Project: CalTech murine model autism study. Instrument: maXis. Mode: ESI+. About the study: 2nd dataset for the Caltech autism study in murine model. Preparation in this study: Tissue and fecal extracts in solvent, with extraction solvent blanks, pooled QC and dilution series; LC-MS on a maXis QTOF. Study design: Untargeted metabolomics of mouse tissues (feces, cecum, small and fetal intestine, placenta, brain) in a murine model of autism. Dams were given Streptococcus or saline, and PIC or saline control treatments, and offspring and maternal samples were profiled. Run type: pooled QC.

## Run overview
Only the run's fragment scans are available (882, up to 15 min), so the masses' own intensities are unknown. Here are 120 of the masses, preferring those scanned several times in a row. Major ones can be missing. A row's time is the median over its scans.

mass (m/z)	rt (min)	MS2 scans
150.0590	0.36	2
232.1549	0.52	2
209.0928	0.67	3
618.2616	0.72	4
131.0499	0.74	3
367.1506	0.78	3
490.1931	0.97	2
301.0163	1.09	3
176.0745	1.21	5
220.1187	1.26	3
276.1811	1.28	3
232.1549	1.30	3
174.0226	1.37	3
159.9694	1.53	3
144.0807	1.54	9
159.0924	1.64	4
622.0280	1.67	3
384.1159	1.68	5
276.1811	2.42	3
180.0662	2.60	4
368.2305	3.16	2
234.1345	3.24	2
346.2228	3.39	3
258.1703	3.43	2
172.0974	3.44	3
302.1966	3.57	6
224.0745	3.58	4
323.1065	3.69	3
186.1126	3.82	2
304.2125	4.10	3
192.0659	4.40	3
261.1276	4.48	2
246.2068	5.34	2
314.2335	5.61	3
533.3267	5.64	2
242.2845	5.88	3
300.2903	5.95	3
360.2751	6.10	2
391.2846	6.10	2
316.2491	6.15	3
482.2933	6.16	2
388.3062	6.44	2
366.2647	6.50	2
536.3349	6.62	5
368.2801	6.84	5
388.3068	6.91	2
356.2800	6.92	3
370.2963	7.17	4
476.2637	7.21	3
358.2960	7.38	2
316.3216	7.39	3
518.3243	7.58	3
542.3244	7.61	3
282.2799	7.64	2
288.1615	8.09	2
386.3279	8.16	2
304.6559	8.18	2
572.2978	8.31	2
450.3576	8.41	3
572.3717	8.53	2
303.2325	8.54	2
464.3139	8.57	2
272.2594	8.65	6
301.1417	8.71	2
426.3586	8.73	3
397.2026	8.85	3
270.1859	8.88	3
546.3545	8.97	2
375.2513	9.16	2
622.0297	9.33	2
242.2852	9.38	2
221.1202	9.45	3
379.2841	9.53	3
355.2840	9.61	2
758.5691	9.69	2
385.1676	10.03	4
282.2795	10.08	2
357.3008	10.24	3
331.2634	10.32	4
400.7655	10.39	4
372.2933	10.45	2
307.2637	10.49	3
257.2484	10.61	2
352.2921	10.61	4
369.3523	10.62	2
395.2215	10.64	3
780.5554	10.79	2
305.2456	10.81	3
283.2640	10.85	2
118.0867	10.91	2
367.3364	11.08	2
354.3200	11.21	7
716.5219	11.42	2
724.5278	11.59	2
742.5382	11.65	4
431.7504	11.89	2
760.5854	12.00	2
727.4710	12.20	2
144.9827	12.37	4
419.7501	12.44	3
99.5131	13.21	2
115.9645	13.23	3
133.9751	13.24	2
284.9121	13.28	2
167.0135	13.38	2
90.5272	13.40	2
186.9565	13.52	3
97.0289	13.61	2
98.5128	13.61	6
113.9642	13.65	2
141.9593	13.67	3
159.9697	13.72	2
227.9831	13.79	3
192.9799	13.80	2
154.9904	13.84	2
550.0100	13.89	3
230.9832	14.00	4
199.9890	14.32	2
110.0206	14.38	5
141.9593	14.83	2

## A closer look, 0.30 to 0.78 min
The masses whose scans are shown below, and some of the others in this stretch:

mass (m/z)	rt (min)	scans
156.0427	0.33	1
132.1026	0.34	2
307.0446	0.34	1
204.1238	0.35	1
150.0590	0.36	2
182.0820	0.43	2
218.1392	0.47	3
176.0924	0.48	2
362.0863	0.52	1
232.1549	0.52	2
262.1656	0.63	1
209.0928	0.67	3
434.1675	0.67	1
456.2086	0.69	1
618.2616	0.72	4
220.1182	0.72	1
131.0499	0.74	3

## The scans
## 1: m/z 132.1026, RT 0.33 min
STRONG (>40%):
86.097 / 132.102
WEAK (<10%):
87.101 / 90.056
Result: Ion C6H14NO2+, likely [M+H]+ of C6H13NO2; structure open. Class: Carboxylic acids and derivatives.
Ranked candidates for C6H13NO2 [M+H]+: 2-(propylamino)propanoic acid, CCCNC(C)C(=O)O 8%; Leucine, CC(C)CC(N)C(=O)O 8%; other 84%
Assigned peaks: 86.097: C5H12N+ (loss of CH2O2); 90.056: C3H8NO2+ (loss of C3H6); 132.102: C6H14NO2+ (precursor)

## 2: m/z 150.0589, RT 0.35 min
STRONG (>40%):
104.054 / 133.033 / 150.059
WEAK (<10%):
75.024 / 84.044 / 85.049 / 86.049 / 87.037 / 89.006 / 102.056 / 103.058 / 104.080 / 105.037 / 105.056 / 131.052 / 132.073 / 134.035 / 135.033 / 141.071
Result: C5H11NO2S, seen as [M+H]+; assigned to Methionine, CSCCC(N)C(=O)O. Class: Carboxylic acids and derivatives.
Ranked candidates for C5H11NO2S [M+H]+: Methionine, CSCCC(N)C(=O)O 91%; other 9%
Assigned peaks: 102.056: C4H8NO2+ (loss of CH4S); 104.054: C4H10NS+ (loss of CH2O2); 133.033: C5H9O2S+ (loss of NH3); 150.059: C5H12NO2S+ (precursor)

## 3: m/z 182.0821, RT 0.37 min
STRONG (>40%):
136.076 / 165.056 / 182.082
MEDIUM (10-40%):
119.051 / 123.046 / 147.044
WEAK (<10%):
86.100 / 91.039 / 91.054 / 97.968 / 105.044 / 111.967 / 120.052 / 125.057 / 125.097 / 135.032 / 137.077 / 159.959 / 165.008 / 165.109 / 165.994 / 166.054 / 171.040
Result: Level 2: Tyrosine | C9H11NO3 | [M+H]+ | NC(Cc1ccc(O)cc1)C(=O)O. (Organic acids and derivatives > Carboxylic acids and derivatives).
Assigned peaks: 136.076: C8H10NO+ (loss of CH2O2); 147.044: C9H7O2+ (loss of H2O + NH3); 165.056: C9H9O3+ (loss of NH3); 182.082: C9H12NO3+ (precursor)

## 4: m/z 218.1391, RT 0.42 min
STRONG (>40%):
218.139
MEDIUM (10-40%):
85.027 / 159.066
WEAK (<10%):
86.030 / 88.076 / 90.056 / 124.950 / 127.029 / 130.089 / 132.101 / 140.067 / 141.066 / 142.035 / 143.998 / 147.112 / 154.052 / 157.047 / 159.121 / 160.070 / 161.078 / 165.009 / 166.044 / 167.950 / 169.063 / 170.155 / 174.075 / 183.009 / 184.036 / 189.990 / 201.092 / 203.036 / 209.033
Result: Ion formula C10H20NO4+; adduct and structure open.

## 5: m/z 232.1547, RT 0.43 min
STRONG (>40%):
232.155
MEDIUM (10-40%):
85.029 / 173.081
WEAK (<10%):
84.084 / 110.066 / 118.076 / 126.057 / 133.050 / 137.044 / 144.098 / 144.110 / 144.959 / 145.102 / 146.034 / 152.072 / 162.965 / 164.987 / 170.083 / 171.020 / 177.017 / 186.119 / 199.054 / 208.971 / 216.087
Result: Ion formula C11H22NO4+; adduct and structure open.
Assigned peaks: 85.029: C4H5O2+; 133.050: C5H9O4+ (loss of C6H13N); 152.072: C8H10NO2+; 170.083: C8H12NO3+; 173.081: C8H13O4+ (loss of C3H9N); 232.155: C11H22NO4+ (precursor)

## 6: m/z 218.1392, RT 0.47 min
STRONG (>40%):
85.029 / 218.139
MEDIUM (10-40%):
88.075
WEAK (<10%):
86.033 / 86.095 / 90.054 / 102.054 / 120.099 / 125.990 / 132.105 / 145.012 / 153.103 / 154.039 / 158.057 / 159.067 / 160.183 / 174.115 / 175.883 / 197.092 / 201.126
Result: Ion formula C10H20NO4+; adduct and structure open.
Assigned peaks: 85.029: C4H5O2+; 88.075: C4H10NO+; 218.139: C10H20NO4+ (precursor)

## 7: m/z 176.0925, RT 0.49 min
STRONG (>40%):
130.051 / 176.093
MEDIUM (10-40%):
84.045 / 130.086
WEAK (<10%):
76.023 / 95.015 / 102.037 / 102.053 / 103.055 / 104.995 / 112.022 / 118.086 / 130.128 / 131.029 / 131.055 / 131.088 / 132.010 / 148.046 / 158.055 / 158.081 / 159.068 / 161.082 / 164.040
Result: Tentatively Poly(gamma-ethyl L-glutamate), CCOC(=O)CCC(N)C(=O)O (C7H13NO4, [M+H]+). Class: Carboxylic acids and derivatives. A better scan would help confirm this.
Ranked candidates for C7H13NO4 [M+H]+: Poly(gamma-ethyl L-glutamate), CCOC(=O)CCC(N)C(=O)O 63%; other 37%
Assigned peaks: 84.045: C4H6NO+ (loss of C3H8O3); 118.086: C5H12NO2+ (loss of C2H2O2); 130.051: C5H8NO3+ (loss of C2H6O); 130.086: C6H12NO2+ (loss of CH2O2); 158.081: C7H12NO3+ (loss of H2O); 176.093: C7H14NO4+ (precursor)

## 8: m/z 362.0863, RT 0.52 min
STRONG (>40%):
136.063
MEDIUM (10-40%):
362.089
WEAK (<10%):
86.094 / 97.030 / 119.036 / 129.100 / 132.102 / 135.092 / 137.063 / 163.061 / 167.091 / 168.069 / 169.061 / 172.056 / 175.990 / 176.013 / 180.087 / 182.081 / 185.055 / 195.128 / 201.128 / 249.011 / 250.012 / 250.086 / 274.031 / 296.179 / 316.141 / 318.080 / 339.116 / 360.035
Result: Ion C11H17N5O7P+, likely [M+H]+ of C11H16N5O7P; structure open.
Ranked candidates for C11H16N5O7P [M+H]+: COP(=O)(O)OCC1OC(n2cnc3c(N)ncnc32)C(O)C1O 21%; 2'-O-methyladenosine 5'-monophosphate, COC1C(O)C(COP(=O)(O)O)OC1n1cnc2c(N)ncnc21 4%; other 75%
Assigned peaks: 132.102: C6H14NO2+; 136.063: C5H6N5+; 362.089: C11H17N5O7P+ (precursor)

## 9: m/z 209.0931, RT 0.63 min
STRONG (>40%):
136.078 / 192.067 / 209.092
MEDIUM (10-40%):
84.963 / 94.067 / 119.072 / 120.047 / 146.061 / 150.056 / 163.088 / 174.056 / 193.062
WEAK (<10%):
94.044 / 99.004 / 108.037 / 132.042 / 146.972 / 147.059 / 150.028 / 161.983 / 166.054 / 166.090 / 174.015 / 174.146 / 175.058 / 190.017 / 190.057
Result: C10H12N2O3, seen as [M+H]+; assigned to Kynurenine, Nc1ccccc1C(=O)CC(N)C(=O)O. Class: Organooxygen compounds. A better scan would help confirm this.
Ranked candidates for C10H12N2O3 [M+H]+: Kynurenine, Nc1ccccc1C(=O)CC(N)C(=O)O 93%; other 7%
Assigned peaks: 146.061: C9H8NO+ (loss of CH5NO2); 150.056: C8H8NO2+ (loss of C2H5NO); 163.088: C9H11N2O+ (loss of CH2O2); 174.056: C10H8NO2+ (loss of H2O + NH3); 192.067: C10H10NO3+ (loss of NH3); 193.062: C9H9N2O3+ (loss of CH4); 209.092: C10H13N2O3+ (precursor)

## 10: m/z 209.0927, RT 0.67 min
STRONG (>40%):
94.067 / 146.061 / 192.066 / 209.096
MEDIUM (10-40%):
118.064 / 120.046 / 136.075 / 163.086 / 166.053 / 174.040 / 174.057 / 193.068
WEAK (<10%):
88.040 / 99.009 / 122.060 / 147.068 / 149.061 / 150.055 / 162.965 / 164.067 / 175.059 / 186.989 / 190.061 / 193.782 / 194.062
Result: [M+H]+ of Kynurenine (C10H12N2O3); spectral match. c1(N)ccccc1C(=O)CC(N)C(=O)O. Compound class: Organic oxygen compounds > Organooxygen compounds.
Assigned peaks: 88.040: C3H6NO2+; 99.009: C4H3O3+; 120.046: C7H6NO+ from *C(=O)c1ccccc1N; 146.061: C9H8NO+ (loss of CH5NO2); 150.055: C8H8NO2+ (loss of C2H5NO); 192.066: C10H10NO3+ (loss of NH3); 209.096: C10H13N2O3+ (precursor)

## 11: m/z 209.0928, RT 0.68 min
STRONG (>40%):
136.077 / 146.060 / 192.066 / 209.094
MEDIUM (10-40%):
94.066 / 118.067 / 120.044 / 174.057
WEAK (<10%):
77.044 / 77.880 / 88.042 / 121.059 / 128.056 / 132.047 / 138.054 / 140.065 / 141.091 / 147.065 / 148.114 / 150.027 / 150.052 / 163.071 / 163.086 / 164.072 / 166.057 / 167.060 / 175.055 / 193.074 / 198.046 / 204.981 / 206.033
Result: C10H12N2O3, seen as [M+H]+; assigned to Kynurenine, Nc1ccccc1C(=O)CC(N)C(=O)O. Class: Organooxygen compounds. A better scan would help confirm this.
Ranked candidates for C10H12N2O3 [M+H]+: Kynurenine, Nc1ccccc1C(=O)CC(N)C(=O)O 90%; other 10%
Assigned peaks: 94.066: C6H8N+ from *c1ccccc1N; 136.077: C8H10NO+ from *CC(=O)c1ccccc1N; 146.060: C9H8NO+ (loss of CH5NO2); 192.066: C10H10NO3+ (loss of NH3); 209.094: C10H13N2O3+ (precursor)

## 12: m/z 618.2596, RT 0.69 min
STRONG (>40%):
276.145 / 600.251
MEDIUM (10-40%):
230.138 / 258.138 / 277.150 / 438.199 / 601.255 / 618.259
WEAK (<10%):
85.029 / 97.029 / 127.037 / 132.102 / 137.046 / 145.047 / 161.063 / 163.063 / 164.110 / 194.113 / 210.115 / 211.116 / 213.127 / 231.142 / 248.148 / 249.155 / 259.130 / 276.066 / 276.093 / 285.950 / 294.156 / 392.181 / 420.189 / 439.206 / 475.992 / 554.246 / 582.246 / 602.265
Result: Ion C24H44NO17+, likely [M+H]+ of C24H43NO17; structure open.
Assigned peaks: 85.029: C4H5O2+; 210.115: C11H16NO3+; 276.093: C7H18NO10+; 276.145: C12H22NO6+; 438.199: C18H32NO11+; 600.251: C24H42NO16+ (loss of H2O); 618.259: C24H44NO17+ (precursor)

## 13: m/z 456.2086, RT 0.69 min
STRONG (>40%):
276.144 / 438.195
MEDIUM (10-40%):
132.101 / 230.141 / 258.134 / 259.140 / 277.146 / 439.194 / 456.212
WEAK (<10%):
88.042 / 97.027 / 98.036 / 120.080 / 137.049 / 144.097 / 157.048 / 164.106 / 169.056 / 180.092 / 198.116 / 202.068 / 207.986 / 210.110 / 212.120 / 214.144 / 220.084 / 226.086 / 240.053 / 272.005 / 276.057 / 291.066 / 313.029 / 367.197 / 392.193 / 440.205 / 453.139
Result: Best ion formula, uncertain: C18H34NO12+. This spectrum alone may not be enough to confirm it.

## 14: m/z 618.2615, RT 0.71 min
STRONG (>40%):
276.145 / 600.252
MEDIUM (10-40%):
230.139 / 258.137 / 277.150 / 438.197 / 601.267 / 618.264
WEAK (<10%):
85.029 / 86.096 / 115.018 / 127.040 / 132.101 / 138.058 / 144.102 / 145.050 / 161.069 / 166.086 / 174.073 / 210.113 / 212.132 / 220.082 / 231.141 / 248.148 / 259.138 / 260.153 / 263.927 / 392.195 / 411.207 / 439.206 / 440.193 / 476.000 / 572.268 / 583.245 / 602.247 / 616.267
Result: Ion C24H44NO17+, likely [M+H]+ of C24H43NO17; structure open.
Assigned peaks: 85.029: C4H5O2+; 127.040: C6H7O3+; 144.102: C7H14NO2+; 145.050: C6H9O4+; 210.113: C11H16NO3+; 230.139: C11H20NO4+; 276.145: C12H22NO6+; 438.197: C18H32NO11+; 600.252: C24H42NO16+ (loss of H2O); 618.264: C24H44NO17+ (precursor)

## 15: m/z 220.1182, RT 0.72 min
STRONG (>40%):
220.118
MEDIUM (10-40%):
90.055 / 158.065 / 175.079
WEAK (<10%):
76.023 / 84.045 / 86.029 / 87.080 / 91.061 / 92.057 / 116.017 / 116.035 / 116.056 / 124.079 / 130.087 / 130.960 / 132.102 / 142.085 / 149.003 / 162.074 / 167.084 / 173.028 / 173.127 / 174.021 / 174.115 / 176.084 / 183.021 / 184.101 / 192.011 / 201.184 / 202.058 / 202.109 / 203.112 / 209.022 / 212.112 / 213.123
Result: Tentatively pantothenic acid, CC(C)(CO)C(O)C(=O)NCCC(=O)O (C9H17NO5, [M+H]+).

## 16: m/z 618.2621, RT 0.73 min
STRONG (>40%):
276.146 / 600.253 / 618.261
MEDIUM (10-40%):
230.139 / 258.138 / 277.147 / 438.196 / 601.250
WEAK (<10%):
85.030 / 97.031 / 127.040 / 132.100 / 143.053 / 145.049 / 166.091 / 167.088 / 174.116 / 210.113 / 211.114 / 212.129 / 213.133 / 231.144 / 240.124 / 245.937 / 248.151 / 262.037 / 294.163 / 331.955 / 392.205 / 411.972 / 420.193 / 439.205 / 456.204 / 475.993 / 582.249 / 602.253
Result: Ion C24H44NO17+, likely [M+H]+ of C24H43NO17; structure open.
Assigned peaks: 127.040: C6H7O3+; 145.049: C6H9O4+; 210.113: C11H16NO3+; 212.129: C11H18NO3+; 230.139: C11H20NO4+; 240.124: C12H18NO4+; 276.146: C12H22NO6+; 600.253: C24H42NO16+ (loss of H2O); 618.261: C24H44NO17+ (precursor)

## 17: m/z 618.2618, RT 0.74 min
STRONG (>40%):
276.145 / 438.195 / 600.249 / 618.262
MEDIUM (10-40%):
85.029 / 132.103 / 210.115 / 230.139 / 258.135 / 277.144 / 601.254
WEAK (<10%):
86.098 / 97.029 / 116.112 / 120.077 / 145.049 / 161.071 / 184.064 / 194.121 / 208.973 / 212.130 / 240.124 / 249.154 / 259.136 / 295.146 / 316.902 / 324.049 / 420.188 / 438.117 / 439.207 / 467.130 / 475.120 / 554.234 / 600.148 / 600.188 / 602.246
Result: Ion C24H44NO17+, likely [M+H]+ of C24H43NO17; structure open.
Assigned peaks: 85.029: C4H5O2+; 86.098: C5H12N+; 132.103: C6H14NO2+; 145.049: C6H9O4+; 230.139: C11H20NO4+; 240.124: C12H18NO4+; 258.135: C12H20NO5+; 276.145: C12H22NO6+; 277.144: C16H21O4+; 420.188: C18H30NO10+; 554.234: C19H40NO17+ (loss of C5H4); 618.262: C24H44NO17+ (precursor)

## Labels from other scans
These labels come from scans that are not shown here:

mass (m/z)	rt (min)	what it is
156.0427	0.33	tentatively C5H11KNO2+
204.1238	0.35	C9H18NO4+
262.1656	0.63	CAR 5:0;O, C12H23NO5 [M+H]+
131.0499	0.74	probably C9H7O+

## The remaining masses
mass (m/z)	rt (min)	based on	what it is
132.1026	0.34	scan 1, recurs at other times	probably C6H13NO2 [M+H]+ (perhaps background, or a peak's tail)
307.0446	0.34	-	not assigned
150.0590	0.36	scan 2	Methionine, C5H11NO2S [M+H]+
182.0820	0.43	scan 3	putatively Tyrosine, C9H11NO3 [M+H]+
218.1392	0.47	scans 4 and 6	probably C10H20NO4+
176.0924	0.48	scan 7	tentatively Poly(gamma-ethyl L-glutamate), C7H13NO4 [M+H]+
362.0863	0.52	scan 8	probably C11H16N5O7P [M+H]+
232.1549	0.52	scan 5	C11H22NO4+
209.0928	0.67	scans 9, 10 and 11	likely Kynurenine, C10H12N2O3 [M+H]+
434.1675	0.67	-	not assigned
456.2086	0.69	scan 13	tentatively C18H34NO12+
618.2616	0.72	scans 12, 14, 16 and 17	probably C24H43NO17 [M+H]+
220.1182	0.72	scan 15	tentatively pantothenic acid, C9H17NO5 [M+H]+